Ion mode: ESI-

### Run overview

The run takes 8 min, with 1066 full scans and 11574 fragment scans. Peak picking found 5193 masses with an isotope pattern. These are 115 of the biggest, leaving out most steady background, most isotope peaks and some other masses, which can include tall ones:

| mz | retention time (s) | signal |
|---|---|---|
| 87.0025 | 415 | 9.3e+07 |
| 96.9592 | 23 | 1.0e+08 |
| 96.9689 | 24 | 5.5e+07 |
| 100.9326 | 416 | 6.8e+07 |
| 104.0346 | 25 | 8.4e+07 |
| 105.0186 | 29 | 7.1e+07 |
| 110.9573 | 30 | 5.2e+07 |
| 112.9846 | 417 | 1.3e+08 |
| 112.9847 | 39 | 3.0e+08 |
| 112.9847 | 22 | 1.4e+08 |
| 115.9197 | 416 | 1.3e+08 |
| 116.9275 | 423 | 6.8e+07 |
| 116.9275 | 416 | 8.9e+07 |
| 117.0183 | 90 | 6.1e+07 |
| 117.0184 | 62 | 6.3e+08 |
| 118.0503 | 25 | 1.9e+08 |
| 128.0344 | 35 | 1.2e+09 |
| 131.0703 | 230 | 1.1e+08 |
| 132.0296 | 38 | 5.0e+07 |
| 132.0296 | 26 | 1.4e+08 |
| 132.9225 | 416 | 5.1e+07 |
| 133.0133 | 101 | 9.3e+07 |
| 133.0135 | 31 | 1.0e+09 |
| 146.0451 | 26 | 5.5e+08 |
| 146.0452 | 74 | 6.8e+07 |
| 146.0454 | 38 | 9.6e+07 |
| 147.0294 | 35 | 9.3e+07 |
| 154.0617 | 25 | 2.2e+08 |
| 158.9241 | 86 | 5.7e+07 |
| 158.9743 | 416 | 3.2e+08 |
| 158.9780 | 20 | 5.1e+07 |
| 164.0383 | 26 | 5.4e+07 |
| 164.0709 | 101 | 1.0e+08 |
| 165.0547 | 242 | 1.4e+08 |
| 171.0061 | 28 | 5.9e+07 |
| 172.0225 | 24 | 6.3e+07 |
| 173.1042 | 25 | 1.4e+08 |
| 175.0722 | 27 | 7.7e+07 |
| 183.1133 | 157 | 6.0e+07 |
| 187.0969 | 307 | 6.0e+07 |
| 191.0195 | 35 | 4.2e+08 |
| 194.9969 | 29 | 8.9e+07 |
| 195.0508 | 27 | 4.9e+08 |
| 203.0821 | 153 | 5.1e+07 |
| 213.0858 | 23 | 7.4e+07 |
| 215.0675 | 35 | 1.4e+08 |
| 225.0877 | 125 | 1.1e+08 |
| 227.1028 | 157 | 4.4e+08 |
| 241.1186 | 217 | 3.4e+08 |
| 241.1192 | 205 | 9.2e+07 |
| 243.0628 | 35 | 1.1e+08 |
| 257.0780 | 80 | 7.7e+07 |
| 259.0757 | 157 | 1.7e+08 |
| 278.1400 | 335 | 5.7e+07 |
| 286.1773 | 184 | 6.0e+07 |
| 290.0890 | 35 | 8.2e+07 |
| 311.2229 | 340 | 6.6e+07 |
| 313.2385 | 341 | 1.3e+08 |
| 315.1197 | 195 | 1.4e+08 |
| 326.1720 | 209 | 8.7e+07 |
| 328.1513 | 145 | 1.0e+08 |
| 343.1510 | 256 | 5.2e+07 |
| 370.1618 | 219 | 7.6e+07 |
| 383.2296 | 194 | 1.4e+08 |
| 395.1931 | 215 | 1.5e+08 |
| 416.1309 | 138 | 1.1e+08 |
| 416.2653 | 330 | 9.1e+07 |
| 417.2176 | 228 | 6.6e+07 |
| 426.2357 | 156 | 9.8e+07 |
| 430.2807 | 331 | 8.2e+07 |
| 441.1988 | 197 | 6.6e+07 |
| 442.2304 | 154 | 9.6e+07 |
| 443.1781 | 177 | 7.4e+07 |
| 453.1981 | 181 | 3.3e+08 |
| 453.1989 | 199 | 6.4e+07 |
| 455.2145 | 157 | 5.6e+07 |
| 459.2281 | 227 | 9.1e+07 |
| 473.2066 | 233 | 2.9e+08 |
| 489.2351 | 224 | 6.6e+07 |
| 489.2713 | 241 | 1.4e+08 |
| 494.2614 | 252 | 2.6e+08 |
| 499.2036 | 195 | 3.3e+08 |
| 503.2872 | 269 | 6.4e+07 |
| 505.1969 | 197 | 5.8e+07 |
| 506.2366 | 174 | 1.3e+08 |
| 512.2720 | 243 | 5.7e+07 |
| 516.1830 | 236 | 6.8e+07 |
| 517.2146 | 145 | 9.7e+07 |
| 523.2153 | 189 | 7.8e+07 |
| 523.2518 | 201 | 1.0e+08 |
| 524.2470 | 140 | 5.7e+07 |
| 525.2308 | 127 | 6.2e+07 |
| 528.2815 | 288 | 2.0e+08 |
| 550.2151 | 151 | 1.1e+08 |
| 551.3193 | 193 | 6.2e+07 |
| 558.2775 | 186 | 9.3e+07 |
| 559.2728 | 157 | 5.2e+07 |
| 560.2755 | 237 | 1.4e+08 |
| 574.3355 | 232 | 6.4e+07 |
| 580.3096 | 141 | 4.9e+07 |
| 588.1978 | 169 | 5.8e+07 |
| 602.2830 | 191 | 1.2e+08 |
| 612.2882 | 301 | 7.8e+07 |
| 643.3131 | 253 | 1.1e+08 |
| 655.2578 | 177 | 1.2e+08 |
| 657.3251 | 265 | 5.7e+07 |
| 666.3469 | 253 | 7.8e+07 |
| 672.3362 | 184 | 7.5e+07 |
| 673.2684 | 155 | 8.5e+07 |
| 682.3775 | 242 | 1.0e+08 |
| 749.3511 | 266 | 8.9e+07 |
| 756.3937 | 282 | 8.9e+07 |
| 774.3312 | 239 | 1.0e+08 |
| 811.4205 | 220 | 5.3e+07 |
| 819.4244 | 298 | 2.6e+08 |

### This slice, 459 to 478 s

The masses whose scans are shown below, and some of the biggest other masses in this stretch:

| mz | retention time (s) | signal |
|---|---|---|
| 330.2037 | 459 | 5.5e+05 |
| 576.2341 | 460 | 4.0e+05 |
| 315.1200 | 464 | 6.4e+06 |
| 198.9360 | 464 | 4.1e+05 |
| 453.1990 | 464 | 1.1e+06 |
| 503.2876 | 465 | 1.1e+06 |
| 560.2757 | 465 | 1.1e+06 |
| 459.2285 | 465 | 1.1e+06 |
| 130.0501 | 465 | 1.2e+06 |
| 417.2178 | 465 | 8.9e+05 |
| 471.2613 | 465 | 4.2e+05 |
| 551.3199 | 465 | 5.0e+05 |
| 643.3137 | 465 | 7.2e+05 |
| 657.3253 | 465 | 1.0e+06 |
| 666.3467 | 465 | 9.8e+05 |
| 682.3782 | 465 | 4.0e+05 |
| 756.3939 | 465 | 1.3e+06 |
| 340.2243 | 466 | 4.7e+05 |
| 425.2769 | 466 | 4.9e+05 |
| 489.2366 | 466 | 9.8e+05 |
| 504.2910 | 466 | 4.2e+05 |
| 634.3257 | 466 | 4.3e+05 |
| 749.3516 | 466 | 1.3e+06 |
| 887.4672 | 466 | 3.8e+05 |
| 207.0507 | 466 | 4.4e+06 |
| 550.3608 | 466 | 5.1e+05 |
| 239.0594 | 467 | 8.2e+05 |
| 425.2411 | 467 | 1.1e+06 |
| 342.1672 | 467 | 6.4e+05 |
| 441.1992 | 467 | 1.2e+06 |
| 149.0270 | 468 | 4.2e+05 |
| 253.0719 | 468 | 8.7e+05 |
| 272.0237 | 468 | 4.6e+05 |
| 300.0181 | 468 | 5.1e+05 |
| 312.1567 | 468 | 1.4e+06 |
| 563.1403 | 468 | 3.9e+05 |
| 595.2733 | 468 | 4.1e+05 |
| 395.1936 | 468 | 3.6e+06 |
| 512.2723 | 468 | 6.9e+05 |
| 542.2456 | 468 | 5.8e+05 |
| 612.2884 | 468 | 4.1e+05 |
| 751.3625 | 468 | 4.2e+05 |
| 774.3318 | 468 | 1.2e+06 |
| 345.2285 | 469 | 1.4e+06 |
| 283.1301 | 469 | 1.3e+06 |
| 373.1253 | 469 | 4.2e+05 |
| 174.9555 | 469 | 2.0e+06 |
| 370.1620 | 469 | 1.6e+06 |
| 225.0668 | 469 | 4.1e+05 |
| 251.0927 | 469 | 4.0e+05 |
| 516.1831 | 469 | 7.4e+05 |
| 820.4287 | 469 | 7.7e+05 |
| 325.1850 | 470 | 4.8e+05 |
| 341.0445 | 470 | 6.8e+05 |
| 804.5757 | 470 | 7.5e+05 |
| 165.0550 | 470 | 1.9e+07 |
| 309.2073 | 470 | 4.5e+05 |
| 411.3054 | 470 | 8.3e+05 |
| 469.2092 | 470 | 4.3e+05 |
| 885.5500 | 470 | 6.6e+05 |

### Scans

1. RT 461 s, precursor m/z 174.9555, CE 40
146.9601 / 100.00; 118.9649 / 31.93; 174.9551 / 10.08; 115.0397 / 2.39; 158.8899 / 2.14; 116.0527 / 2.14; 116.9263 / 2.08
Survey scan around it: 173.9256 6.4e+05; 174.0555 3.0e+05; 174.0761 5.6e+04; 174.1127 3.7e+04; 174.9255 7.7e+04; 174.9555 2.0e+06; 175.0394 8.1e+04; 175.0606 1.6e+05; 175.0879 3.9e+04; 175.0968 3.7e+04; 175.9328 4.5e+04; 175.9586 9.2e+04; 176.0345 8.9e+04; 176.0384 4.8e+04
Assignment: Likely inorganic or metal-containing ion. A better scan would help confirm this. Confidence 0.78.

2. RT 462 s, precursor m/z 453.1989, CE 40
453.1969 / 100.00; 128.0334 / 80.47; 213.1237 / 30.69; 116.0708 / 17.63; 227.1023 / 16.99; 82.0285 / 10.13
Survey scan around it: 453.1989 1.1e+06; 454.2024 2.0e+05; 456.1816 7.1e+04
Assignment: Ion formula probably C20H29N4O8-. Another ion of the same compound would help confirm this. Confidence 0.88.

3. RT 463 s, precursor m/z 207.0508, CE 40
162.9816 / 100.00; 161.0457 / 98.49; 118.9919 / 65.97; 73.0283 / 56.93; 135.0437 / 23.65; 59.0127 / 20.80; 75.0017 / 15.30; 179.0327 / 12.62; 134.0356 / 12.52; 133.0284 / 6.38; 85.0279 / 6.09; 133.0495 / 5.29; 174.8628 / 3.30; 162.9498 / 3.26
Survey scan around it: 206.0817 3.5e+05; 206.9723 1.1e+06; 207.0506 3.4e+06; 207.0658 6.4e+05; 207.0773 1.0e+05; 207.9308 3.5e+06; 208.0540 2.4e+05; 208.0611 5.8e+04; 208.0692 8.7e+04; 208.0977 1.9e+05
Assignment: Assigned product ions: 85.0279 C4H5O2-, 73.0283 C3H5O2-, 59.0127 C2H3O2-. Ion formula probably C7H11O7-.

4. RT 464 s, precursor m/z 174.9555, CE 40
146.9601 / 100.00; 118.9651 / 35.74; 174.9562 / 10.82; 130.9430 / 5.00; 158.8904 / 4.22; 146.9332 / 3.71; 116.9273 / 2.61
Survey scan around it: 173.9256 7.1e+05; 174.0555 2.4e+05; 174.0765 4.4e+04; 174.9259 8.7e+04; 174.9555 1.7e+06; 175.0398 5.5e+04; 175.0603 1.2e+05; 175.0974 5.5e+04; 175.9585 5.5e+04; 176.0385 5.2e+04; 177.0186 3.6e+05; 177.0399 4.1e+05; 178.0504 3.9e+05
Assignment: Likely inorganic or metal-containing ion. Confidence 0.80.

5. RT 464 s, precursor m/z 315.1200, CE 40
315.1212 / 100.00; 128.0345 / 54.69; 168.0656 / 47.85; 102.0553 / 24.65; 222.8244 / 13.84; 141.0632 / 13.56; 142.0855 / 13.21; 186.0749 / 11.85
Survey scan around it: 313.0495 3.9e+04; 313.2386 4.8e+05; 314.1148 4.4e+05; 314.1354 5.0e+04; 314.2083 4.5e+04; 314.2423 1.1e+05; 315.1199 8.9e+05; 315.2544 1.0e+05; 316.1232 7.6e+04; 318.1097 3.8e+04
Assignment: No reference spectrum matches. Formula candidates: C13H19N2O7- 0.46. Mass differences fit C5H7NO3 to 186.0749. By mass alone: 128.0345 C5H6NO3-, 102.0553 C4H8NO2-.

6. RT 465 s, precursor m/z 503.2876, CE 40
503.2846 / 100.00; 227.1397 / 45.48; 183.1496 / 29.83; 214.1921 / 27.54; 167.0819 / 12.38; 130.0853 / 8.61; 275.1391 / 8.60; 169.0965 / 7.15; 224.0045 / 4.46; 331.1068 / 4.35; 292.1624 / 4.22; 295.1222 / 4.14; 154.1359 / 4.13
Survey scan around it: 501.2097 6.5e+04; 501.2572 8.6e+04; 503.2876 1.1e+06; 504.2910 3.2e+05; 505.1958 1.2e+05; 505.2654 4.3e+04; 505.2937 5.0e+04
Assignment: Fragment formulas: 275.1391 C15H19N2O3-, 227.1397 C11H19N2O3-, 183.1496 C10H19N2O-, 169.0965 C8H13N2O2-, 167.0819 C8H11N2O2-, 130.0853 C6H12NO2-. Ion C26H39N4O6-, likely [M-H]- of C26H40N4O6; structure open. Confidence 0.95.

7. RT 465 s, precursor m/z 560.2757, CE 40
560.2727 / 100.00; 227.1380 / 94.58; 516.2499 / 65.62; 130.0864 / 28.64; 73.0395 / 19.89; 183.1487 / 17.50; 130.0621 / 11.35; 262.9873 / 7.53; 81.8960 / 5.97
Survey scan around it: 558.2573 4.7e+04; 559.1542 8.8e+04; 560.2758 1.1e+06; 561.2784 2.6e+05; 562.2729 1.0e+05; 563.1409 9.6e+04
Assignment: Peaks explained: 227.1380 C11H19N2O3-, 130.0864 C6H12NO2-, 73.0395 C2H5N2O-. Ion formula probably C24H42N5O8S-. Confidence 0.73.

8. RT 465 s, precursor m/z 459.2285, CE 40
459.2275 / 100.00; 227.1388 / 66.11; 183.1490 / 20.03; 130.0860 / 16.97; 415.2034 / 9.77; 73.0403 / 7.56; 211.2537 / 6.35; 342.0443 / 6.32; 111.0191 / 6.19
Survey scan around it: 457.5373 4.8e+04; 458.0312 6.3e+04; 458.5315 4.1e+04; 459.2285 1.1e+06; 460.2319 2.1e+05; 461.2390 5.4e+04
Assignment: Fragments: 227.1388 C11H19N2O3-, 183.1490 C10H19N2O-, 130.0860 C6H12NO2-, 73.0403 C2H5N2O-. Ion C20H35N4O6S-, likely [M-H]- of C20H36N4O6S; structure open. Confidence 0.90.

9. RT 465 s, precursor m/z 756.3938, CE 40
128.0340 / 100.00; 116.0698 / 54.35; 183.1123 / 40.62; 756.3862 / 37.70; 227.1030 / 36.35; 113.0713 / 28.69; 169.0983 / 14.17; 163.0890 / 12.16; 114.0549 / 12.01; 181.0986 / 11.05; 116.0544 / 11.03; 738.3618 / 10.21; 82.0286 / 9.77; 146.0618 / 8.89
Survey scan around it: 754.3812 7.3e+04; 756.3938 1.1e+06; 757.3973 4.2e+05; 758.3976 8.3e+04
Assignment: Fragments: 183.1123 C9H15N2O2-, 128.0340 C5H6NO3-, 116.0698 C5H10NO2-, 114.0549 C5H8NO2-, 113.0713 C5H9N2O-, 82.0286 C4H4NO-. Ion C37H54N7O10-, likely [M-H]- of C37H55N7O10; structure open. Confidence 0.87.

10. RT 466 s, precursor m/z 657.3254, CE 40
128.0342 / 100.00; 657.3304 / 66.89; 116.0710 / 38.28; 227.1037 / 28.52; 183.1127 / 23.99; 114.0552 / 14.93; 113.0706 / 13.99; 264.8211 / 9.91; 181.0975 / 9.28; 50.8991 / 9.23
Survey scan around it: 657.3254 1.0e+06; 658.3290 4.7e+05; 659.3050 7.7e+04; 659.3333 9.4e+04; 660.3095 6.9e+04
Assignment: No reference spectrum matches. No formula scored well. By mass alone: 128.0342 C5H6NO3-, 116.0710 C5H10NO2-, 114.0552 C5H8NO2-.

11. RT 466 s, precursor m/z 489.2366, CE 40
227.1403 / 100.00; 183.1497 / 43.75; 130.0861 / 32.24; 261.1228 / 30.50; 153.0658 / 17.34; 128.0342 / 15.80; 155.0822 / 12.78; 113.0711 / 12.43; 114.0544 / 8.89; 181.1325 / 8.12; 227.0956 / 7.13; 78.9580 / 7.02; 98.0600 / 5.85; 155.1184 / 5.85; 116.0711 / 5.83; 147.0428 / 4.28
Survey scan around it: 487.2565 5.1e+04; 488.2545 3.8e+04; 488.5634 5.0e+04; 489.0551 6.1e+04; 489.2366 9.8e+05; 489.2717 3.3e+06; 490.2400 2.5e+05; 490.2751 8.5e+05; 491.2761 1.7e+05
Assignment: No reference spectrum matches. Formula candidates: C22H38N2O8P- 0.12; C29H33N2O5- 0.09. By mass alone: 155.1184 C8H15N2O-, 128.0342 C5H6NO3-, 116.0711 C5H10NO2-, 113.0711 C5H9N2O-. The spectrum may be mixed.

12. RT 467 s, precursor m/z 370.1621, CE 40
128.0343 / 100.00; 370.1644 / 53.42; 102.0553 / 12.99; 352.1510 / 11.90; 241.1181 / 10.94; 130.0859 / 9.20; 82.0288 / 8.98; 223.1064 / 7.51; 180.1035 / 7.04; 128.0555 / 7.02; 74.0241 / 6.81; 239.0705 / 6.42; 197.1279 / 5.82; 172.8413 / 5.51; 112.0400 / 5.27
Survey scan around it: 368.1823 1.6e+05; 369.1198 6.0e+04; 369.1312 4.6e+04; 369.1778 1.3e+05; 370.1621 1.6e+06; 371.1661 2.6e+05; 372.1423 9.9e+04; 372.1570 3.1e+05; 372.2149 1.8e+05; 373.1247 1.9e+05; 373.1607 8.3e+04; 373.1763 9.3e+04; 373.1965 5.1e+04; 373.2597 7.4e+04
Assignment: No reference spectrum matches. Formula candidates: C16H24N3O7- 0.64. The first would be C16H25N3O7 as [M-H]-. Mass differences fit H2O to 352.1510, C5H7NO3 to 241.1181. By mass alone: 128.0343 C5H6NO3-, 112.0400 C5H6NO2-, 102.0553 C4H8NO2-, 82.0288 C4H4NO-, 74.0241 C2H4NO2-.

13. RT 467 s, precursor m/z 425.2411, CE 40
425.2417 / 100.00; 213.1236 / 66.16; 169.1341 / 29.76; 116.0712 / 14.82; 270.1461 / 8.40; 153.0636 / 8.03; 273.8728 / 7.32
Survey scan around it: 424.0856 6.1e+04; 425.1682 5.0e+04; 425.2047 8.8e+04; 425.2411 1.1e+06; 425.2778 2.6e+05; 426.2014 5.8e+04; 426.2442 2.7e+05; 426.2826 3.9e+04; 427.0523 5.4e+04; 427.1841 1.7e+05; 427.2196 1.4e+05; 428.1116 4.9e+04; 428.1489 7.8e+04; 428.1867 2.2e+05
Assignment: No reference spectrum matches. No formula scored well. By mass alone: 169.1341 C9H17N2O-, 116.0712 C5H10NO2-.

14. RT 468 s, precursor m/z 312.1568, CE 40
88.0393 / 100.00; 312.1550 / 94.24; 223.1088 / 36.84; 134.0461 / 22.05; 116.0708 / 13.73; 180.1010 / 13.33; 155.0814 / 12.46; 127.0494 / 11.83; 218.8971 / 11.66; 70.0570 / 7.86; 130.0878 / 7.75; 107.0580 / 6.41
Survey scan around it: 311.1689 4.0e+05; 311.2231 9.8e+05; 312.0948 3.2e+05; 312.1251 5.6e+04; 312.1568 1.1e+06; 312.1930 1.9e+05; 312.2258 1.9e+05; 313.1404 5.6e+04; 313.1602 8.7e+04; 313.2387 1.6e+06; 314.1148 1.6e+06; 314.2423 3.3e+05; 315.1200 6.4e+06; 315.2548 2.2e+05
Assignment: Assigned ions: 180.1010 C10H14NO2-, 116.0708 C5H10NO2-, 88.0393 C3H6NO2-. Ion formula C14H22N3O5-; adduct and structure open. Confidence 0.99.

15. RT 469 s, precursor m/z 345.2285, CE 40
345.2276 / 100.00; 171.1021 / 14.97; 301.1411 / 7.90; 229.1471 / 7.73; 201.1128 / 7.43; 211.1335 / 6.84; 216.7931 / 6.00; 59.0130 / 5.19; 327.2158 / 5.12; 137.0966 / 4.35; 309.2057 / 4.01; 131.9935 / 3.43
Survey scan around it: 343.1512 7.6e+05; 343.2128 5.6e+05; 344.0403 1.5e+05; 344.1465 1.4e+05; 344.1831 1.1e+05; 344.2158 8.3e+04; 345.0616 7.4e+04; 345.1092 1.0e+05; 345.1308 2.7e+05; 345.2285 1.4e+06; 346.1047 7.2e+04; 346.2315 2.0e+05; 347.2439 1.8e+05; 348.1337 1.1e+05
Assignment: Fragments: 327.2158 C18H31O5-, 211.1335 C12H19O3-, 201.1128 C10H17O4-, 171.1021 C9H15O3-, 137.0966 C9H13O-, 59.0130 C2H3O2-. Ion C18H33O6-, likely [M-H]- of C18H34O6; structure open. Confidence 0.89.

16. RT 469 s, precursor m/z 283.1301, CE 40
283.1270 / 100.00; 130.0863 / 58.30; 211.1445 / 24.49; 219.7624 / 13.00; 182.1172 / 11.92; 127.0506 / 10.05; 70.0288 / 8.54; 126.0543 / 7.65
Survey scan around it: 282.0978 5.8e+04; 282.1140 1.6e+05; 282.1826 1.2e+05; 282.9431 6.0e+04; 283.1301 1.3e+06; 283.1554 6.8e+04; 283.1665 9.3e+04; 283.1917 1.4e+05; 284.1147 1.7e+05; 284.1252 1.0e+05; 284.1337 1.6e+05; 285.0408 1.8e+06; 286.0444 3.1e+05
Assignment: Fragment formulas: 211.1445 C11H19N2O2-, 182.1172 C10H16NO2-, 130.0863 C6H12NO2-. Ion formula probably C13H19N2O5-. Confidence 0.51.

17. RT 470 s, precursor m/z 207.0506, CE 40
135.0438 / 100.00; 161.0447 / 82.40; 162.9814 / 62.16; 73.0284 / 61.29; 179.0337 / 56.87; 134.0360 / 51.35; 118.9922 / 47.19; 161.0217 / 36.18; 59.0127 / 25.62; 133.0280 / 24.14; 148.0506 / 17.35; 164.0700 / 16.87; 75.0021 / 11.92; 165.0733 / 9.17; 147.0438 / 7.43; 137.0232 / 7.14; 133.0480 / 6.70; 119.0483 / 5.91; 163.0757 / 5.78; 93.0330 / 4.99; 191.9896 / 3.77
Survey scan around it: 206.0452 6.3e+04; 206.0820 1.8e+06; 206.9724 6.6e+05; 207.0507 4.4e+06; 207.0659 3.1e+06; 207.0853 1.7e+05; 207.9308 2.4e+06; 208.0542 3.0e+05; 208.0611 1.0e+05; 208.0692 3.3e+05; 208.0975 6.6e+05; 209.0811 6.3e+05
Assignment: Ion formula probably C7H11O7-. The spectrum may be mixed.

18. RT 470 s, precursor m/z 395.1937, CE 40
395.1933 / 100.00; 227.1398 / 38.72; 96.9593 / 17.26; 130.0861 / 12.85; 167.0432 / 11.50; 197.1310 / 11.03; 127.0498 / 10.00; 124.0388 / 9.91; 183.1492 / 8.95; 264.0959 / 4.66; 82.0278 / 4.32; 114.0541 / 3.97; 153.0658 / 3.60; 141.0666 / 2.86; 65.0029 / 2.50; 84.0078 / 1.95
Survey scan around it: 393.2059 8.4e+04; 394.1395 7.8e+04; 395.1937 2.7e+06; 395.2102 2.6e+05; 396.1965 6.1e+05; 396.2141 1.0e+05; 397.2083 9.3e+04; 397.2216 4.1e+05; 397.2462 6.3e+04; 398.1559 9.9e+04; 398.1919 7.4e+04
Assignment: Ion formula probably C18H27N4O6-. The call may need more than this one scan. Confidence 0.84.

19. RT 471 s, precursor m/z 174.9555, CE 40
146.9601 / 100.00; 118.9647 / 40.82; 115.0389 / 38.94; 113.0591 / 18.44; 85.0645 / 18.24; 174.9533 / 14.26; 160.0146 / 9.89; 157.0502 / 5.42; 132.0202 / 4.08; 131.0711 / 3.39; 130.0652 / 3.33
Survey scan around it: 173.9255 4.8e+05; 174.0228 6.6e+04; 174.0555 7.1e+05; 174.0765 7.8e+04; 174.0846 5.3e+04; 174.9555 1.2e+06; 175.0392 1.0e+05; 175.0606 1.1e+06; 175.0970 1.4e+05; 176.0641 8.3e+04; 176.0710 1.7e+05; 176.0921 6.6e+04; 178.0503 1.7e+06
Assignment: Likely inorganic or metal-containing ion. A better scan would help confirm this. Confidence 0.78. The spectrum may be mixed.

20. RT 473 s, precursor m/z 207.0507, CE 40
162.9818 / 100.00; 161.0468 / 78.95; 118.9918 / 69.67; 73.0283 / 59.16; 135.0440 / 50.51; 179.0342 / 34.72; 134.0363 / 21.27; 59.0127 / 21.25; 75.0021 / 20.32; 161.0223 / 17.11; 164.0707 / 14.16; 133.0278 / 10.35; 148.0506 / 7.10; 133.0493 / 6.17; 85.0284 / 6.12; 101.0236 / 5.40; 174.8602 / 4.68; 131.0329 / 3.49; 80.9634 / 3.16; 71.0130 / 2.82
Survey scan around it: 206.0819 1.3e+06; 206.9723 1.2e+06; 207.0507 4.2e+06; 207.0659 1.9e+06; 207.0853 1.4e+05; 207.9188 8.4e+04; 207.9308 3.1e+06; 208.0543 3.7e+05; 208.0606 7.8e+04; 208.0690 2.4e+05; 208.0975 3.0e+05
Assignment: Peaks explained: 133.0493 C5H9O4-, 85.0284 C4H5O2-, 73.0283 C3H5O2-, 59.0127 C2H3O2-. Ion formula probably C7H11O7-.

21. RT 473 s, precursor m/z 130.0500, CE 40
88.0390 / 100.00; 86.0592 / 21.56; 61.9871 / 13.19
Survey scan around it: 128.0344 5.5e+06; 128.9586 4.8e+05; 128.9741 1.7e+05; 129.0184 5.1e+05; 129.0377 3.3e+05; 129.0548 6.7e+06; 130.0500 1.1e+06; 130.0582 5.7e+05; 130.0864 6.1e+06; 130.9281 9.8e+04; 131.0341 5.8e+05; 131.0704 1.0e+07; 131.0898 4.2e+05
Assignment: Fragment formulas: 88.0390 C3H6NO2-, 86.0592 C4H8NO-. Ion formula C5H8NO3-; adduct and structure open. Confidence 0.98. Class: Carboxylic acids and derivatives.

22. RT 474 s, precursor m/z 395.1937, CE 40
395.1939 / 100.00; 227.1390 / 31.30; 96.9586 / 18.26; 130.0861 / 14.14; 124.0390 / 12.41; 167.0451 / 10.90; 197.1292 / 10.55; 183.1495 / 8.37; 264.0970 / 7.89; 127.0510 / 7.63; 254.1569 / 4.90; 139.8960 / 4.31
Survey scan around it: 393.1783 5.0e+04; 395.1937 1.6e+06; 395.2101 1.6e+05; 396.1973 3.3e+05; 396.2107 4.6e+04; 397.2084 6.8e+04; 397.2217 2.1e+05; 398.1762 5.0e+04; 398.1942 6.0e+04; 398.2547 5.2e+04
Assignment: Ion C18H27N4O6-, likely [M-H]- of C18H28N4O6; structure open. The call may need more than this one scan. Confidence 0.70.
Chance of each structure for C18H28N4O6 [M-H]-:
CCC(C)C(NC(=O)C1CCCN1C(=O)CNC(=O)C1CCC(=O)N1)C(=O)O (in silico), p=0.06
CC(C)CC(NC(=O)C1CCCN1C(=O)CNC(=O)C1CCC(=O)N1)C(=O)O (in silico), p=0.05
none of these, p=0.89

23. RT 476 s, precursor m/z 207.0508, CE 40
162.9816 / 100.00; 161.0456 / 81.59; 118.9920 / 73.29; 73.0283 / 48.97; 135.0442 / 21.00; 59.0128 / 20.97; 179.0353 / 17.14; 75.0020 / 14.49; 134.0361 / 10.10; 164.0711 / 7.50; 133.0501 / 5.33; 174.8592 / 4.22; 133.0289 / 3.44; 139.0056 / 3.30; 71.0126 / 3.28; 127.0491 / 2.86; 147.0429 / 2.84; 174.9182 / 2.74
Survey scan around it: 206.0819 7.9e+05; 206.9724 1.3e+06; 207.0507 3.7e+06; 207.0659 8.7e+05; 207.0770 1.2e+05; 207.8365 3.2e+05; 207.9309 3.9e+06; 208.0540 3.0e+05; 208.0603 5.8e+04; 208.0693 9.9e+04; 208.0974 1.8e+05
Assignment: Fragment formulas: 133.0501 C5H9O4-, 73.0283 C3H5O2-, 59.0128 C2H3O2-. Ion formula probably C7H11O7-.

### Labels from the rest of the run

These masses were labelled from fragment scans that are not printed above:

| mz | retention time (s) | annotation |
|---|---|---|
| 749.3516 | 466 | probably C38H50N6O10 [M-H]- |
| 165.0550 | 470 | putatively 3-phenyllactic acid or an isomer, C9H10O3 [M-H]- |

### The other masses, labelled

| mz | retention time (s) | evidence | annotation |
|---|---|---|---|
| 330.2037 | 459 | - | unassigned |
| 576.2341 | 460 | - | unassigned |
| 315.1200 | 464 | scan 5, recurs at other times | unassigned (perhaps background, or a peak's tail) |
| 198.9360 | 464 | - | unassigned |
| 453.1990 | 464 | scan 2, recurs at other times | tentatively C20H29N4O8- (perhaps background, or a peak's tail) |
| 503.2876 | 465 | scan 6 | probably C26H40N4O6 [M-H]- |
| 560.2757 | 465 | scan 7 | tentatively C24H42N5O8S- |
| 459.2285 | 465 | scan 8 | probably C20H36N4O6S [M-H]- |
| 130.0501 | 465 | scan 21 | C5H8NO3- |
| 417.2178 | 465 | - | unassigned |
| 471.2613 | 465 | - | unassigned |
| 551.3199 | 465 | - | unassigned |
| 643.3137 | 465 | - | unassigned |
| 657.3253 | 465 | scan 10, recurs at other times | unassigned (perhaps background, or a peak's tail) |
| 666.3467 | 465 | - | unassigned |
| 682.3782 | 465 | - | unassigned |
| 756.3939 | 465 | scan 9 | probably C37H55N7O10 [M-H]- |
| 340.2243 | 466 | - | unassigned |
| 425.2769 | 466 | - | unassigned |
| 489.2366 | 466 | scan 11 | unassigned |
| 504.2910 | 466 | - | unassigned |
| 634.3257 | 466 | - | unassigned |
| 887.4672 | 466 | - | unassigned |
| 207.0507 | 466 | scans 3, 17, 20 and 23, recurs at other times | tentatively C7H11O7- (perhaps background, or a peak's tail) |
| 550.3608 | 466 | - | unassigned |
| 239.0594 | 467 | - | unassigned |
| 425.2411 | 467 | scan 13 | unassigned |
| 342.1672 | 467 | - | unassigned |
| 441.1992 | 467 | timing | probably [M+HCOO]- of the molecule that gives 395.1936 (C18H28N4O6) |
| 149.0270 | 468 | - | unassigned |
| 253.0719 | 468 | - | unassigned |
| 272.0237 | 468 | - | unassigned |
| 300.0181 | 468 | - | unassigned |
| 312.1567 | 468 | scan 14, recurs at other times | C14H22N3O5- (perhaps background, or a peak's tail) |
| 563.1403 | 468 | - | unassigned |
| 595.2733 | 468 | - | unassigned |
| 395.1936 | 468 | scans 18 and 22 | probably C18H28N4O6 [M-H]- |
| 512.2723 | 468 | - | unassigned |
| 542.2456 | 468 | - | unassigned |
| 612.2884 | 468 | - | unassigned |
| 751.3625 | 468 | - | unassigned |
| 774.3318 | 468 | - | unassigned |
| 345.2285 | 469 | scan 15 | probably C18H34O6 [M-H]- |
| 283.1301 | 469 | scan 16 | tentatively C13H19N2O5- |
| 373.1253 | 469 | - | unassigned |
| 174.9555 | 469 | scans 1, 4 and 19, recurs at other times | probably an inorganic or metal-containing ion (perhaps background, or a peak's tail) |
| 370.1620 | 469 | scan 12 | unassigned |
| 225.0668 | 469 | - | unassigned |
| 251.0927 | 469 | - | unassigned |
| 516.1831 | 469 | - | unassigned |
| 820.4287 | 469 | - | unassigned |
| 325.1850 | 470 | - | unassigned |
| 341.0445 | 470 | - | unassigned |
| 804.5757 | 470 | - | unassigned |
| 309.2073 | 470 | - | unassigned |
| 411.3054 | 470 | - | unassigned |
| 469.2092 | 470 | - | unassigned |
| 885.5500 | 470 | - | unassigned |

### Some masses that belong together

- At 468 s, 2 masses probably come from one molecule, C18H28N4O6: 395.1936 [M-H]- and 441.1992 [M+HCOO]-.